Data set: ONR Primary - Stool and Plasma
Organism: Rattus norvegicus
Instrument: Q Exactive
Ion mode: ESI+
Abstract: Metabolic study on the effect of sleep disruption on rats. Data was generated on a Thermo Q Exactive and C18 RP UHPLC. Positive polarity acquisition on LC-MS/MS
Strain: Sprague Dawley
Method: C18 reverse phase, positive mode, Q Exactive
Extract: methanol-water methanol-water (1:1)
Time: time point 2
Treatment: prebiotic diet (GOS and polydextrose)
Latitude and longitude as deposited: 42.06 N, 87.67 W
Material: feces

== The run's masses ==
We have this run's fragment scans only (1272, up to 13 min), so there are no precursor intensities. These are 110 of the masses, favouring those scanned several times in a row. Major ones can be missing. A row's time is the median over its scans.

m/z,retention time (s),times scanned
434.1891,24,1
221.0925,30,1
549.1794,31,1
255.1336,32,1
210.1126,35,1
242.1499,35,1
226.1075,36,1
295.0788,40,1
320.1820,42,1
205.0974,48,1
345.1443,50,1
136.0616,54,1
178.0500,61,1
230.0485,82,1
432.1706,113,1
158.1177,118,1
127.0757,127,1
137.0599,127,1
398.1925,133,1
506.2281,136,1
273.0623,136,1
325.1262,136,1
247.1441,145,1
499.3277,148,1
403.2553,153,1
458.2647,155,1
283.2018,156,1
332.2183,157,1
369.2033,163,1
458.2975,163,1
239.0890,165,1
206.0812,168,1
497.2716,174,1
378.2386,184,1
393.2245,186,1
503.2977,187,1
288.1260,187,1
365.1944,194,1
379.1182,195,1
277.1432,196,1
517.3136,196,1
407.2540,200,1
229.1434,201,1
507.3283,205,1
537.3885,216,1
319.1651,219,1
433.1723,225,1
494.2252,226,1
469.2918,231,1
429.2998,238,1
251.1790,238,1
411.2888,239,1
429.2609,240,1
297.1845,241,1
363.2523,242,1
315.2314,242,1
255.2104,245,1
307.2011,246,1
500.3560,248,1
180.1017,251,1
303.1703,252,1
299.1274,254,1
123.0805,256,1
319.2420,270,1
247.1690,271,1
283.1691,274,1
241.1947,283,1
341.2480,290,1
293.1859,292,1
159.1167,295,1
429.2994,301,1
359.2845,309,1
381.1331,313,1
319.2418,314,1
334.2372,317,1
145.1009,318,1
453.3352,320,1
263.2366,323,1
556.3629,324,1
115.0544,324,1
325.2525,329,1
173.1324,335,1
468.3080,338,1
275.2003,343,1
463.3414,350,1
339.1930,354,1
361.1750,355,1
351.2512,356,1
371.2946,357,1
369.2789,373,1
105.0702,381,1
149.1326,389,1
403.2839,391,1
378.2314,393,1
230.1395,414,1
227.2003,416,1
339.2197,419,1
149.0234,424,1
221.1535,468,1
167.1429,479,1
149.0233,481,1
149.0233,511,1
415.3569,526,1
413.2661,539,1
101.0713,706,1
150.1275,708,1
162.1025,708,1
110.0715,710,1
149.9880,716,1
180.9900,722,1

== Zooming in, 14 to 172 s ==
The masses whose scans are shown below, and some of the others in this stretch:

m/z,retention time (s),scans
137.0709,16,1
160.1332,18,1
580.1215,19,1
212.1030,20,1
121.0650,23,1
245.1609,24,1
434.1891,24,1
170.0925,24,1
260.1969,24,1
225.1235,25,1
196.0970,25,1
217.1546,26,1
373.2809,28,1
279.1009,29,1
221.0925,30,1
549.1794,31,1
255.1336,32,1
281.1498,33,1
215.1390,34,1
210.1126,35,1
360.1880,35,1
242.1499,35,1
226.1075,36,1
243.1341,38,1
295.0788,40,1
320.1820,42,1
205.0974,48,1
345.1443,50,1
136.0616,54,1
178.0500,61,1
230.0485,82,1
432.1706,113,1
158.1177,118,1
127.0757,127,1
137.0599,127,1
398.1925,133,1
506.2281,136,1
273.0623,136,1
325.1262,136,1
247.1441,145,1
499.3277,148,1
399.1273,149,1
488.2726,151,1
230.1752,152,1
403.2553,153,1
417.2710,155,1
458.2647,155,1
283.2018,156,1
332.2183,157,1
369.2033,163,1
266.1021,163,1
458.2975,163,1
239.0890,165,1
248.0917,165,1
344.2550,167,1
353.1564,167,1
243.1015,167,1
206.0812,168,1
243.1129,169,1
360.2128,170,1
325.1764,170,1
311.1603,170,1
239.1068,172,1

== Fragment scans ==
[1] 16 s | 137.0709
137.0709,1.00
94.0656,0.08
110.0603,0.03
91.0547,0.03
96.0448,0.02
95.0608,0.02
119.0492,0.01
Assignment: Ion formula C7H9N2O+; adduct and structure open. Estimated probability 1.00.
Annotated peaks: 94.0656 C6H8N+ (HNCO lost) | 95.0608 C5H7N2+ (C2H2O lost) | 96.0448 C5H6NO+ (C2H3N lost) | 110.0603 C6H8NO+ (HCN lost) | 137.0709 C7H9N2O+ precursor

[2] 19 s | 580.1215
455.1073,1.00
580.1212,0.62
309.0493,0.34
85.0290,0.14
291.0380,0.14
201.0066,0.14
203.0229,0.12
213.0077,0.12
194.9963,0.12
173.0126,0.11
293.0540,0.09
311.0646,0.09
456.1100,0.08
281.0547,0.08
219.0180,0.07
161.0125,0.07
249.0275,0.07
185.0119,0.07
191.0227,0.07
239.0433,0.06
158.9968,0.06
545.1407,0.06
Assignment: Fragments with one fitting formula: 85.0290 C4H5O2+.

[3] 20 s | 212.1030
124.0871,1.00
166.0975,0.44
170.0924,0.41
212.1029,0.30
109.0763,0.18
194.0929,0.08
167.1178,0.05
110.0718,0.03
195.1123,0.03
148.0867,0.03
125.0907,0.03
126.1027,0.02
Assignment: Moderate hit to N-Acetyl-3-methylhistidine, CC(=O)NC(Cc1cncn1C)C(=O)O; C9H13N3O3 as [M+H]+. The formula is firmer than the structure.
Annotated peaks: 109.0763 C6H9N2+ | 124.0871 C6H10N3+ (C3H4O3 lost) | 126.1027 C6H12N3+ (C3H2O3 lost) | 148.0867 C8H10N3+ (CH2O2 + H2O lost) | 166.0975 C8H12N3O+ (CH2O2 lost) | 170.0924 C7H12N3O2+ (C2H2O lost) | 194.0929 C9H12N3O2+ (H2O lost) | 212.1029 C9H14N3O3+ precursor

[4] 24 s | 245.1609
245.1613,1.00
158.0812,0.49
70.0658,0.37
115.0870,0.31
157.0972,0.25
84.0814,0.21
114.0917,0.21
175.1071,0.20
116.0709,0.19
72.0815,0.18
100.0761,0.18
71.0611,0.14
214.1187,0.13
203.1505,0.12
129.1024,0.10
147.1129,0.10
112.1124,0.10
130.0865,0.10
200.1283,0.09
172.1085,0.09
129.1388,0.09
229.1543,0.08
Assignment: Ion C10H21N4O3+, likely [M+H]+ of C10H20N4O3; structure open. Estimated probability 0.95.
Ranked candidates for C10H20N4O3 [M+H]+: CN=C(NC)NCCCC(NC(C)=O)C(=O)O (in silico): 0.21 | something else: 0.79
Annotated peaks: 70.0658 C4H8N+ | 71.0611 C3H7N2+ | 72.0815 C4H10N+ | 84.0814 C5H10N+ | 100.0761 C5H10NO+ | 112.1124 C7H14N+ | 114.0917 C6H12NO+ | 115.0870 C5H11N2O+ | 116.0709 C5H10NO2+ | 129.1024 C6H13N2O+ | 129.1388 C7H17N2+ | 130.0865 C6H12NO2+ | 147.1129 C6H15N2O2+ (C4H6N2O lost) | 157.0972 C7H13N2O2+ (C3H8N2O lost) | 158.0812 C7H12NO3+ (C3H9N3 lost) | 172.1085 C7H14N3O2+ (C3H7NO lost) | 175.1071 C7H15N2O3+ (C3H6N2 lost) | 203.1505 C8H19N4O2+ (C2H2O lost) | 214.1187 C9H16N3O3+ (CH5N lost) | 245.1613 C10H21N4O3+ precursor

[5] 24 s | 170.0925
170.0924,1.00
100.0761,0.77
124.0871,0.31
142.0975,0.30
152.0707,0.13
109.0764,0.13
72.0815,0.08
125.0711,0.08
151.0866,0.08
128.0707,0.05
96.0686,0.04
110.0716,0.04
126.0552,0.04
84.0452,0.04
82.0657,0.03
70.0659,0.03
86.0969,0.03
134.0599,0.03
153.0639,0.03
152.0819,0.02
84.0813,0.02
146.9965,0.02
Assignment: Ion formula C7H12N3O2+; adduct and structure open. May be an in-source fragment. Estimated probability 1.00.
Annotated peaks: 70.0659 C4H8N+ | 72.0815 C4H10N+ (C3H2N2O2 lost) | 82.0657 C5H8N+ (C2H4N2O2 lost) | 84.0452 C4H6NO+ (C3H6N2O lost) | 86.0969 C5H12N+ (C2N2O2 lost) | 100.0761 C5H10NO+ (C2H2N2O lost) | 109.0764 C6H9N2+ (CH3NO2 lost) | 110.0716 C5H8N3+ (C2H4O2 lost) | 124.0871 C6H10N3+ (CH2O2 lost) | 125.0711 C6H9N2O+ (CH3NO lost) | 126.0552 C6H8NO2+ (CH4N2 lost) | 128.0707 C6H10NO2+ (CH2N2 lost) | 142.0975 C6H12N3O+ (CO lost) | 170.0924 C7H12N3O2+ precursor

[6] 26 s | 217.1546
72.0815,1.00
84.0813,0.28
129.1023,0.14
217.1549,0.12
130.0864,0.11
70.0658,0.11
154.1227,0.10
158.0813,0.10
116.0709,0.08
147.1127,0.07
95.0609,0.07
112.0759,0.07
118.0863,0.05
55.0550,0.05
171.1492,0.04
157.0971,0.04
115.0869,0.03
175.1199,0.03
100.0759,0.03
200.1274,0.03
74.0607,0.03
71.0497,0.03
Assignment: Ion C10H21N2O3+, likely [M+H]+ of C10H20N2O3; structure open. Estimated probability 0.95. Likely class: Carboxylic acids and derivatives.
Annotated peaks: 55.0550 C4H7+ | 70.0658 C4H8N+ | 72.0815 C4H10N+ | 84.0813 C5H10N+ | 95.0609 C5H7N2+ | 112.0759 C6H10NO+ | 116.0709 C5H10NO2+ | 118.0863 C5H12NO2+ (C5H9NO lost) | 129.1023 C6H13N2O+ (C4H8O2 lost) | 130.0864 C6H12NO2+ (C4H9NO lost) | 147.1127 C6H15N2O2+ (C4H6O lost) | 154.1227 C9H16NO+ (CH5NO2 lost) | 158.0813 C7H12NO3+ (C3H9N lost) | 217.1549 C10H21N2O3+ precursor

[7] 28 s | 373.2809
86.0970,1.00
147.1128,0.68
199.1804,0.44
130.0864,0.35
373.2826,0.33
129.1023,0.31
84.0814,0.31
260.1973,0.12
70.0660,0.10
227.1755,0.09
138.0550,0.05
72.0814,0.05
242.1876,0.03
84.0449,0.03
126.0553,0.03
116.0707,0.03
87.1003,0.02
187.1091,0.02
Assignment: Putatively isoleucylisoleucyllysine (C18H36N4O4, [M+H]+): C(C)(CC)C(N)C(=O)NC(C(=O)NC(CCCCN)C(=O)O)C(C)CC A positional isomer or stereoisomer could give the same spectrum.
Annotated peaks: 70.0660 C4H8N+ | 72.0814 C4H10N+ | 84.0449 C4H6NO+ | 84.0814 C5H10N+ | 86.0970 C5H12N+ | 116.0707 C5H10NO2+ | 129.1023 C6H13N2O+ | 130.0864 C6H12NO2+ | 147.1128 C6H15N2O2+ | 199.1804 C11H23N2O+ | 227.1755 C12H23N2O2+ | 260.1973 C12H26N3O3+ | 373.2826 C18H37N4O4+ precursor

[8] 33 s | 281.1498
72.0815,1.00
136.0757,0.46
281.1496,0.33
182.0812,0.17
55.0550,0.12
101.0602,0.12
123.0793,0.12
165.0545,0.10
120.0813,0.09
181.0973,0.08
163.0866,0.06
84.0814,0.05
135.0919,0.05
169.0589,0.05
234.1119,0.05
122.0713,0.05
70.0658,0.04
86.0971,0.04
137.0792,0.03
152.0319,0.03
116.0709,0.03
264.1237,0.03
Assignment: Formula C14H20N2O4, ion [M+H]+. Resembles Val-Tyr (CC(C)C(N)C(=O)NC(Cc1ccc(O)cc1)C(=O)O) but not peak for peak; possibly an isomer.
Annotated peaks: 55.0550 C4H7+ | 72.0815 C4H10N+ | 136.0757 C8H10NO+ | 165.0545 C9H9O3+ | 182.0812 C9H12NO3+ (C5H9NO lost) | 281.1496 C14H21N2O4+ precursor

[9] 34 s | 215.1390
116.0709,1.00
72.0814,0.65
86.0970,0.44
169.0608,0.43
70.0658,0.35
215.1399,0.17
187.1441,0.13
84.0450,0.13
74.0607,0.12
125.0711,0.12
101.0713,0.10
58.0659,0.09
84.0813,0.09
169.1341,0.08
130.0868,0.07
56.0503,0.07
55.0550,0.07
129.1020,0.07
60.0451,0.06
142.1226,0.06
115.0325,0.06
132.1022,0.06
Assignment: Ion formula C10H19N2O3+; adduct and structure open. Estimated probability 1.00. Likely class: Carboxylic acids and derivatives.
Annotated peaks: 55.0550 C4H7+ | 56.0503 C3H6N+ | 58.0659 C3H8N+ | 60.0451 C2H6NO+ | 70.0658 C4H8N+ | 72.0814 C4H10N+ | 74.0607 C3H8NO+ | 84.0450 C4H6NO+ | 84.0813 C5H10N+ | 86.0970 C5H12N+ | 101.0713 C4H9N2O+ | 116.0709 C5H10NO2+ (C5H9NO lost) | 125.0711 C6H9N2O+ (C4H10O2 lost) | 129.1020 C6H13N2O+ (C4H6O2 lost) | 130.0868 C6H12NO2+ (C4H7NO lost) | 132.1022 C6H14NO2+ (C4H5NO lost) | 142.1226 C8H16NO+ (C2H3NO2 lost) | 169.1341 C9H17N2O+ (CH2O2 lost) | 187.1441 C9H19N2O2+ (CO lost) | 215.1399 C10H19N2O3+ precursor

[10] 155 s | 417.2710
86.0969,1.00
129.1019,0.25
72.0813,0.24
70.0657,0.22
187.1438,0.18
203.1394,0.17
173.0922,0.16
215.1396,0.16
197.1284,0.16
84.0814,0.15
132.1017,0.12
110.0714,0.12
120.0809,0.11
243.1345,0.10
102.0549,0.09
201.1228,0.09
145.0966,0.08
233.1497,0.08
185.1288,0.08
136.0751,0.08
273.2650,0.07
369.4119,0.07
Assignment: Ion C19H37N4O6+, likely [M+H]+ of C19H36N4O6; structure open. Estimated probability 0.85.
Annotated peaks: 70.0657 C4H8N+ | 72.0813 C4H10N+ | 84.0814 C5H10N+ | 86.0969 C5H12N+ | 102.0549 C4H8NO2+ | 110.0714 C5H8N3+ | 120.0809 C8H10N+ | 129.1019 C6H13N2O+ | 132.1017 C6H14NO2+ | 136.0751 C8H10NO+ | 145.0966 C6H13N2O2+ | 173.0922 C7H13N2O3+ | 185.1288 C9H17N2O2+ | 187.1438 C9H19N2O2+ | 197.1284 C10H17N2O2+ | 201.1228 C9H17N2O3+ | 203.1394 C9H19N2O3+ | 215.1396 C10H19N2O3+ | 233.1497 C10H21N2O4+ | 243.1345 C11H19N2O4+ | 273.2650 C14H33N4O+

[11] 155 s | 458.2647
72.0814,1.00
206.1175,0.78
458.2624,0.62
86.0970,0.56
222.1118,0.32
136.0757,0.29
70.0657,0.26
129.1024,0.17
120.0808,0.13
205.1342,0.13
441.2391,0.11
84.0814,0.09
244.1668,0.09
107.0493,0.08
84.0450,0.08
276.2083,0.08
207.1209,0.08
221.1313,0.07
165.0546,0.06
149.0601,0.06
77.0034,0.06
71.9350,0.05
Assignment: Losses from the precursor: NH3 to 441.2391. Ranked ion formulas (unconfirmed): C25H36N3O5+ 0.87. The first would be C25H35N3O5 as [M+H]+. If C25H36N3O5+: assigned ions: 441.2391 C25H33N2O5+, 244.1668 C11H22N3O3+, 222.1118 C12H16NO3+, 206.1175 C12H16NO2+, 205.1342 C12H17N2O+, 165.0546 C9H9O3+, 149.0601 C9H9O2+, 136.0757 C8H10NO+, 129.1024 C6H13N2O+, 120.0808 C8H10N+, 107.0493 C7H7O+, 86.0970 C5H12N+, 84.0814 C5H10N+, 84.0450 C4H6NO+, 72.0814 C4H10N+, 70.0657 C4H8N+.

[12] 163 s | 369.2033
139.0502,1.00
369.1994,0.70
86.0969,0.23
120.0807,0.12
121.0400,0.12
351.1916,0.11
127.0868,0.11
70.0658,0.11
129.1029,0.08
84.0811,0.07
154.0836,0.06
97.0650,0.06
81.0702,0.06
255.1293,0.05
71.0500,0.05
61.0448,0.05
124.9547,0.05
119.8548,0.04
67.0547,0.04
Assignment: Fragments with one fitting formula: 139.0502 C6H7N2O2+, 129.1029 C6H13N2O+, 127.0868 C6H11N2O+, 120.0807 C8H10N+, 97.0650 C6H9O+, 86.0969 C5H12N+, 84.0811 C5H10N+, 81.0702 C6H9+, 70.0658 C4H8N+. Commonly read as 86.0969 (leucine or isoleucine immonium), though other structures fit. Ranked ion formulas (unconfirmed): C19H25N6O2+ 0.40.

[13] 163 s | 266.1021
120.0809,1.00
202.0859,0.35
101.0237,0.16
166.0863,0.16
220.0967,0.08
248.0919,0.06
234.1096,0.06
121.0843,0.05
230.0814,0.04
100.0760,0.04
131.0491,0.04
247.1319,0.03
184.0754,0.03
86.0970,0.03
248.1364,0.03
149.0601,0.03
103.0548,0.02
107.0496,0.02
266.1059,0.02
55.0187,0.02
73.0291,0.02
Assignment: Likely N-succinyl-phenylalanine, O=C(O)CCC(=O)NC(Cc1ccccc1)C(=O)O (C13H15NO5, [M+H]+). Estimated probability 0.74.
Ranked candidates for C13H15NO5 [M+H]+: N-succinyl-phenylalanine, O=C(O)CCC(=O)NC(Cc1ccccc1)C(=O)O: 0.74 | something else: 0.26
Annotated peaks: 100.0760 C5H10NO+ | 101.0237 C4H5O3+ | 120.0809 C8H10N+ phenylalanine immonium | 166.0863 C9H12NO2+ | 202.0859 C12H12NO2+ (CH2O2 + H2O lost) | 220.0967 C12H14NO3+ (CH2O2 lost) | 230.0814 C13H12NO3+ (2 H2O lost) | 248.0919 C13H14NO4+ (H2O lost)

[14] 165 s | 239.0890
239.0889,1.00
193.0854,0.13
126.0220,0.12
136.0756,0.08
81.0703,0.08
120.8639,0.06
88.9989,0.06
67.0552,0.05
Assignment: Tentative composition C10H16NaO5+. This ion alone may not settle the call.

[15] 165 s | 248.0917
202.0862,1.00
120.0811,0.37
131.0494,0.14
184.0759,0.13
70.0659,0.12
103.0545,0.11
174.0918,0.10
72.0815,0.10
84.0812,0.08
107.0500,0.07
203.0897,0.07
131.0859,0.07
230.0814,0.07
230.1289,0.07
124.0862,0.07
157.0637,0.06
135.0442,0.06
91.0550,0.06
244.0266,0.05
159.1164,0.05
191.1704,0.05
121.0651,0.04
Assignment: Elutes with scan 13, and together they fit one molecule, C13H15NO5, as [M+H]+ there and [M+H-H2O]+ here. [M+H-H2O]+ of C13H15NO5; best candidate, uncertain: N-succinyl-phenylalanine, O=C(O)CCC(=O)NC(Cc1ccccc1)C(=O)O. Estimated probability 0.50.
Ranked candidates: N-succinyl-phenylalanine, O=C(O)CCC(=O)NC(Cc1ccccc1)C(=O)O as [M+H-H2O]+: 0.50 | 2-(2,5-dioxopyrrolidin-1-yl)-3-phenylpropanoic acid, O=C(O)C(Cc1ccccc1)N1C(=O)CCC1=O as [M+H]+: 0.10 | something else: 0.40
Annotated peaks: 70.0659 C4H8N+ | 84.0812 C5H10N+ | 91.0550 C7H7+ | 103.0545 C8H7+ | 107.0500 C7H7O+ | 120.0811 C8H10N+ | 121.0651 C8H9O+ | 131.0494 C9H7O+ | 131.0859 C10H11+ | 135.0442 C8H7O2+ | 174.0918 C11H12NO+ (C2H2O3 lost) | 184.0759 C12H10NO+ (CH2O2 + H2O lost) | 202.0862 C12H12NO2+ (CH2O2 lost) | 230.0814 C13H12NO3+ (H2O lost)

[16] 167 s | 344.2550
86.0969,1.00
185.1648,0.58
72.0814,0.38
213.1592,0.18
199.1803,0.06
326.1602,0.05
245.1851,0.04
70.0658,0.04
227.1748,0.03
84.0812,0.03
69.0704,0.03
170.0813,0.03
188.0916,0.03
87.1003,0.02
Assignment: Ion C17H34N3O4+, likely [M+H]+ of C17H33N3O4; structure open. Estimated probability 0.99.
Ranked candidates for C17H33N3O4 [M+H]+: Val-Ile-Ile, CCC(C)C(NC(=O)C(NC(=O)C(N)C(C)C)C(C)CC)C(=O)O: 0.06 | Val-Ile-Leu, CCC(C)C(NC(=O)C(N)C(C)C)C(=O)NC(CC(C)C)C(=O)O: 0.04 | Val-Leu-Ile, CCC(C)C(NC(=O)C(CC(C)C)NC(=O)C(N)C(C)C)C(=O)O: 0.03 | something else: 0.87
Annotated peaks: 72.0814 C4H10N+ | 86.0969 C5H12N+ | 185.1648 C10H21N2O+ | 199.1803 C11H23N2O+ | 213.1592 C11H21N2O2+

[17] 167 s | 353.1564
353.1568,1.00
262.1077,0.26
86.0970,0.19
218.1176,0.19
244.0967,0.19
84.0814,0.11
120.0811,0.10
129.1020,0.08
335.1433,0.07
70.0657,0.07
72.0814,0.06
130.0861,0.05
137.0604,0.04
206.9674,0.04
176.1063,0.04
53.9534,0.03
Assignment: Fragments with one fitting formula: 137.0604 C8H9O2+, 130.0861 C6H12NO2+, 129.1020 C6H13N2O+, 120.0811 C8H10N+, 86.0970 C5H12N+, 84.0814 C5H10N+, 72.0814 C4H10N+, 70.0657 C4H8N+. Commonly read as 120.0811 (phenylalanine immonium), 86.0970 (leucine or isoleucine immonium), 84.0814 (lysine or pipecolate immonium), though other structures fit. Ranked ion formulas (unconfirmed): C14H21N6O5+ 0.35.

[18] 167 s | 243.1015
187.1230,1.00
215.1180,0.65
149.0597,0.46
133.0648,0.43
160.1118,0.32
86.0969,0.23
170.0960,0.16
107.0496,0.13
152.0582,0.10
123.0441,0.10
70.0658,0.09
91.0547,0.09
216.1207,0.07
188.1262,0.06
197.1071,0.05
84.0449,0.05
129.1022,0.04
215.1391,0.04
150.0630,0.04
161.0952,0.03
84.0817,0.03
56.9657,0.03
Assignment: Fragments with one fitting formula: 123.0441 C7H7O2+, 107.0496 C7H7O+, 91.0547 C7H7+, 86.0969 C5H12N+. Commonly read as 86.0969 (leucine or isoleucine immonium), though other structures fit.

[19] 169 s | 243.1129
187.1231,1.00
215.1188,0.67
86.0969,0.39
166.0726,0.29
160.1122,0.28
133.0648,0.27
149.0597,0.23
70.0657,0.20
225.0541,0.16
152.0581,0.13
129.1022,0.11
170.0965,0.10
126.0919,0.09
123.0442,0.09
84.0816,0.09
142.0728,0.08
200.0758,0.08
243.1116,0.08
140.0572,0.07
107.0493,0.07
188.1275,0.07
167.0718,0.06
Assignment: Tentative composition C14H15N2O2+. Estimated probability 0.59.
Ranked candidates for C14H14N2O2 [M+H]+: O=C1NC(=Cc2ccccc2)C(=O)N2CCCC12: 0.15 | something else: 0.85
Annotated peaks: 70.0657 C4H8N+ | 84.0816 C5H10N+ | 107.0493 C7H7O+ | 123.0442 C7H7O2+ | 133.0648 C9H9O+ | 149.0597 C9H9O2+ (C5H6N2 lost) | 152.0581 C7H8N2O2+• | 160.1122 C11H14N+ (C3HNO2 lost) | 170.0965 C12H12N+ (C2H3NO2 lost) | 187.1231 C12H15N2+ (C2O2 lost) | 215.1188 C13H15N2O+ (CO lost) | 243.1116 C14H15N2O2+ precursor

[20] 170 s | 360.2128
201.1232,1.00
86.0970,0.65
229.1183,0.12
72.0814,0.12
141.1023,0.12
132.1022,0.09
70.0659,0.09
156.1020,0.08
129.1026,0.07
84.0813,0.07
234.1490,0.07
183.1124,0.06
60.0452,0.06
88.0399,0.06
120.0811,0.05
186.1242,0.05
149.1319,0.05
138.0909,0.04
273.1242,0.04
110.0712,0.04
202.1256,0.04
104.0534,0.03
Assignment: Ion C16H30N3O6+, likely [M+H]+ of C16H29N3O6; structure open. Estimated probability 0.94.
Ranked candidates for C16H29N3O6 [M+H]+: Ile-Asp-Ile, CCC(C)C(N)C(=O)NC(CC(=O)O)C(=O)NC(C(=O)O)C(C)CC: 0.11 | Leu-Asp-Leu, CC(C)CC(N)C(=O)NC(CC(=O)O)C(=O)NC(CC(C)C)C(=O)O: 0.08 | Leu-Asp-Ile, CCC(C)C(NC(=O)C(CC(=O)O)NC(=O)C(N)CC(C)C)C(=O)O: 0.07 | Ile-Asp-Leu, CCC(C)C(N)C(=O)NC(CC(=O)O)C(=O)NC(CC(C)C)C(=O)O: 0.06 | something else: 0.68
Annotated peaks: 60.0452 C2H6NO+ | 70.0659 C4H8N+ | 72.0814 C4H10N+ | 84.0813 C5H10N+ | 86.0970 C5H12N+ | 88.0399 C3H6NO2+ | 120.0811 C8H10N+ | 129.1026 C6H13N2O+ | 132.1022 C6H14NO2+ | 138.0909 C8H12NO+ | 141.1023 C7H13N2O+ | 149.1319 C11H17+ | 156.1020 C8H14NO2+ | 183.1124 C9H15N2O2+ | 186.1242 C8H16N3O2+ | 201.1232 C9H17N2O3+ | 229.1183 C10H17N2O4+ | 234.1490 C14H20NO2+

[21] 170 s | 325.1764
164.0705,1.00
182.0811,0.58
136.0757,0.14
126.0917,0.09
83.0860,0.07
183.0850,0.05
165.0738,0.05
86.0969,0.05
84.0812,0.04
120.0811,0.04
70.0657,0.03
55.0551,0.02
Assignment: Fragments with one fitting formula: 136.0757 C8H10NO+, 126.0917 C7H12NO+, 83.0860 C6H11+. Ranked ion formulas (unconfirmed): C16H25N2O5+ 0.10.

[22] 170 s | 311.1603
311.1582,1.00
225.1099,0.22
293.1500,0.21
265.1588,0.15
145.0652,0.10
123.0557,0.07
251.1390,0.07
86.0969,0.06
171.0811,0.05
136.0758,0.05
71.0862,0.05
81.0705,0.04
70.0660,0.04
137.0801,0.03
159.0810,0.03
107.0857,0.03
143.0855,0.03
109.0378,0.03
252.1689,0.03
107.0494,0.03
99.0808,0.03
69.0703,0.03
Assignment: Losses from the precursor: H2O to 293.1500, C2H4O2 to 251.1390. Fragments with one fitting formula: 143.0855 C11H11+, 136.0758 C8H10NO+, 123.0557 C6H7N2O+, 107.0857 C8H11+, 107.0494 C7H7O+, 99.0808 C6H11O+, 86.0969 C5H12N+, 81.0705 C6H9+, 71.0862 C5H11+, 69.0703 C5H9+. Commonly read as 136.0758 (tyrosine immonium), 86.0969 (leucine or isoleucine immonium), though other structures fit.

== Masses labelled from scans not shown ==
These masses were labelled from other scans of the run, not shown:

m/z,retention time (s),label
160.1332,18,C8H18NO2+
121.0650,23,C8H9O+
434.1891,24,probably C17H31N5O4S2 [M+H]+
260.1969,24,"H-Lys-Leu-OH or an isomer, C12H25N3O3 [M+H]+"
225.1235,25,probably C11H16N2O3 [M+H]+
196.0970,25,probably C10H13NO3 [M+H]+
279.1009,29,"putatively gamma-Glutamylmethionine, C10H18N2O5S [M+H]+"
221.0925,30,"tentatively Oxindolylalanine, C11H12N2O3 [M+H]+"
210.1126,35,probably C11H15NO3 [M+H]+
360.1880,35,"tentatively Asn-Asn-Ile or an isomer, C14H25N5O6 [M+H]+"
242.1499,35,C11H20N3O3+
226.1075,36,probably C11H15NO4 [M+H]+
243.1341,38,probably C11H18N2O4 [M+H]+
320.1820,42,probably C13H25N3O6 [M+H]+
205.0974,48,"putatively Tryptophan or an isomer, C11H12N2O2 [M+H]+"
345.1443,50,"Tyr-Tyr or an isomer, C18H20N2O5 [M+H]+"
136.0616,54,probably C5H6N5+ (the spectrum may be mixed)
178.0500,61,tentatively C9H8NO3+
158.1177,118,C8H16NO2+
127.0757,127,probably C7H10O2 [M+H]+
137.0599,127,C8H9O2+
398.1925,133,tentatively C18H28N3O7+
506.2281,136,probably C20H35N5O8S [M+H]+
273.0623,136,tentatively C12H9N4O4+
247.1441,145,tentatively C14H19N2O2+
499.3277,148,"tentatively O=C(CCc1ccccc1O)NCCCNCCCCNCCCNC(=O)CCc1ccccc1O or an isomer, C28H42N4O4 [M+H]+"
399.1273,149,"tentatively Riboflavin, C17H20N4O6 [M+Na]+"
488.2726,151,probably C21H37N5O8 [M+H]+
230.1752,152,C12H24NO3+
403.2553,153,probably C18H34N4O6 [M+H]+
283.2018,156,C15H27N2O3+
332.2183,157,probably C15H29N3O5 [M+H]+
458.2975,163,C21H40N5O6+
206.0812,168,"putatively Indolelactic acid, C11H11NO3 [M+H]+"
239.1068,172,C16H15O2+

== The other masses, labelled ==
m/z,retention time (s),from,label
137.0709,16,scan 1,C7H9N2O+
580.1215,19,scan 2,unknown
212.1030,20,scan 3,"tentatively N-Acetyl-3-methylhistidine or an isomer, C9H13N3O3 [M+H]+"
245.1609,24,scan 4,probably C10H20N4O3 [M+H]+
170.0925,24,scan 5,C7H12N3O2+
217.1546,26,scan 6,probably C10H20N2O3 [M+H]+
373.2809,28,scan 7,"putatively isoleucylisoleucyllysine or an isomer, C18H36N4O4 [M+H]+"
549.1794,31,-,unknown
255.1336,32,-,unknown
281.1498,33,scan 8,"tentatively Val-Tyr or an isomer, C14H20N2O4 [M+H]+"
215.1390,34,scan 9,C10H19N2O3+
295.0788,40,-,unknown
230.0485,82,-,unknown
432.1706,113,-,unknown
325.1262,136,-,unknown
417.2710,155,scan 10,probably C19H36N4O6 [M+H]+
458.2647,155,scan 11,unknown
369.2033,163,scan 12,unknown
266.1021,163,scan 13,"likely N-succinyl-phenylalanine, C13H15NO5 [M+H]+"
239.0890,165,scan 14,tentatively C10H16NaO5+
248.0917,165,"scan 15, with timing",probably [M+H-H2O]+ of the molecule that gives 266.1021 (likely N-succinyl-phenylalanine)
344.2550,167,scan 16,probably C17H33N3O4 [M+H]+
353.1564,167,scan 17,unknown
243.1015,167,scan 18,unknown
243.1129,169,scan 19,tentatively C14H15N2O2+
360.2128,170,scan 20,probably C16H29N3O6 [M+H]+
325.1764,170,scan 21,unknown
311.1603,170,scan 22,unknown

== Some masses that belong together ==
- At 163 s, 2 masses probably come from one molecule, likely N-succinyl-phenylalanine (C13H15NO5): 266.1021 [M+H]+ and 248.0917 [M+H-H2O]+.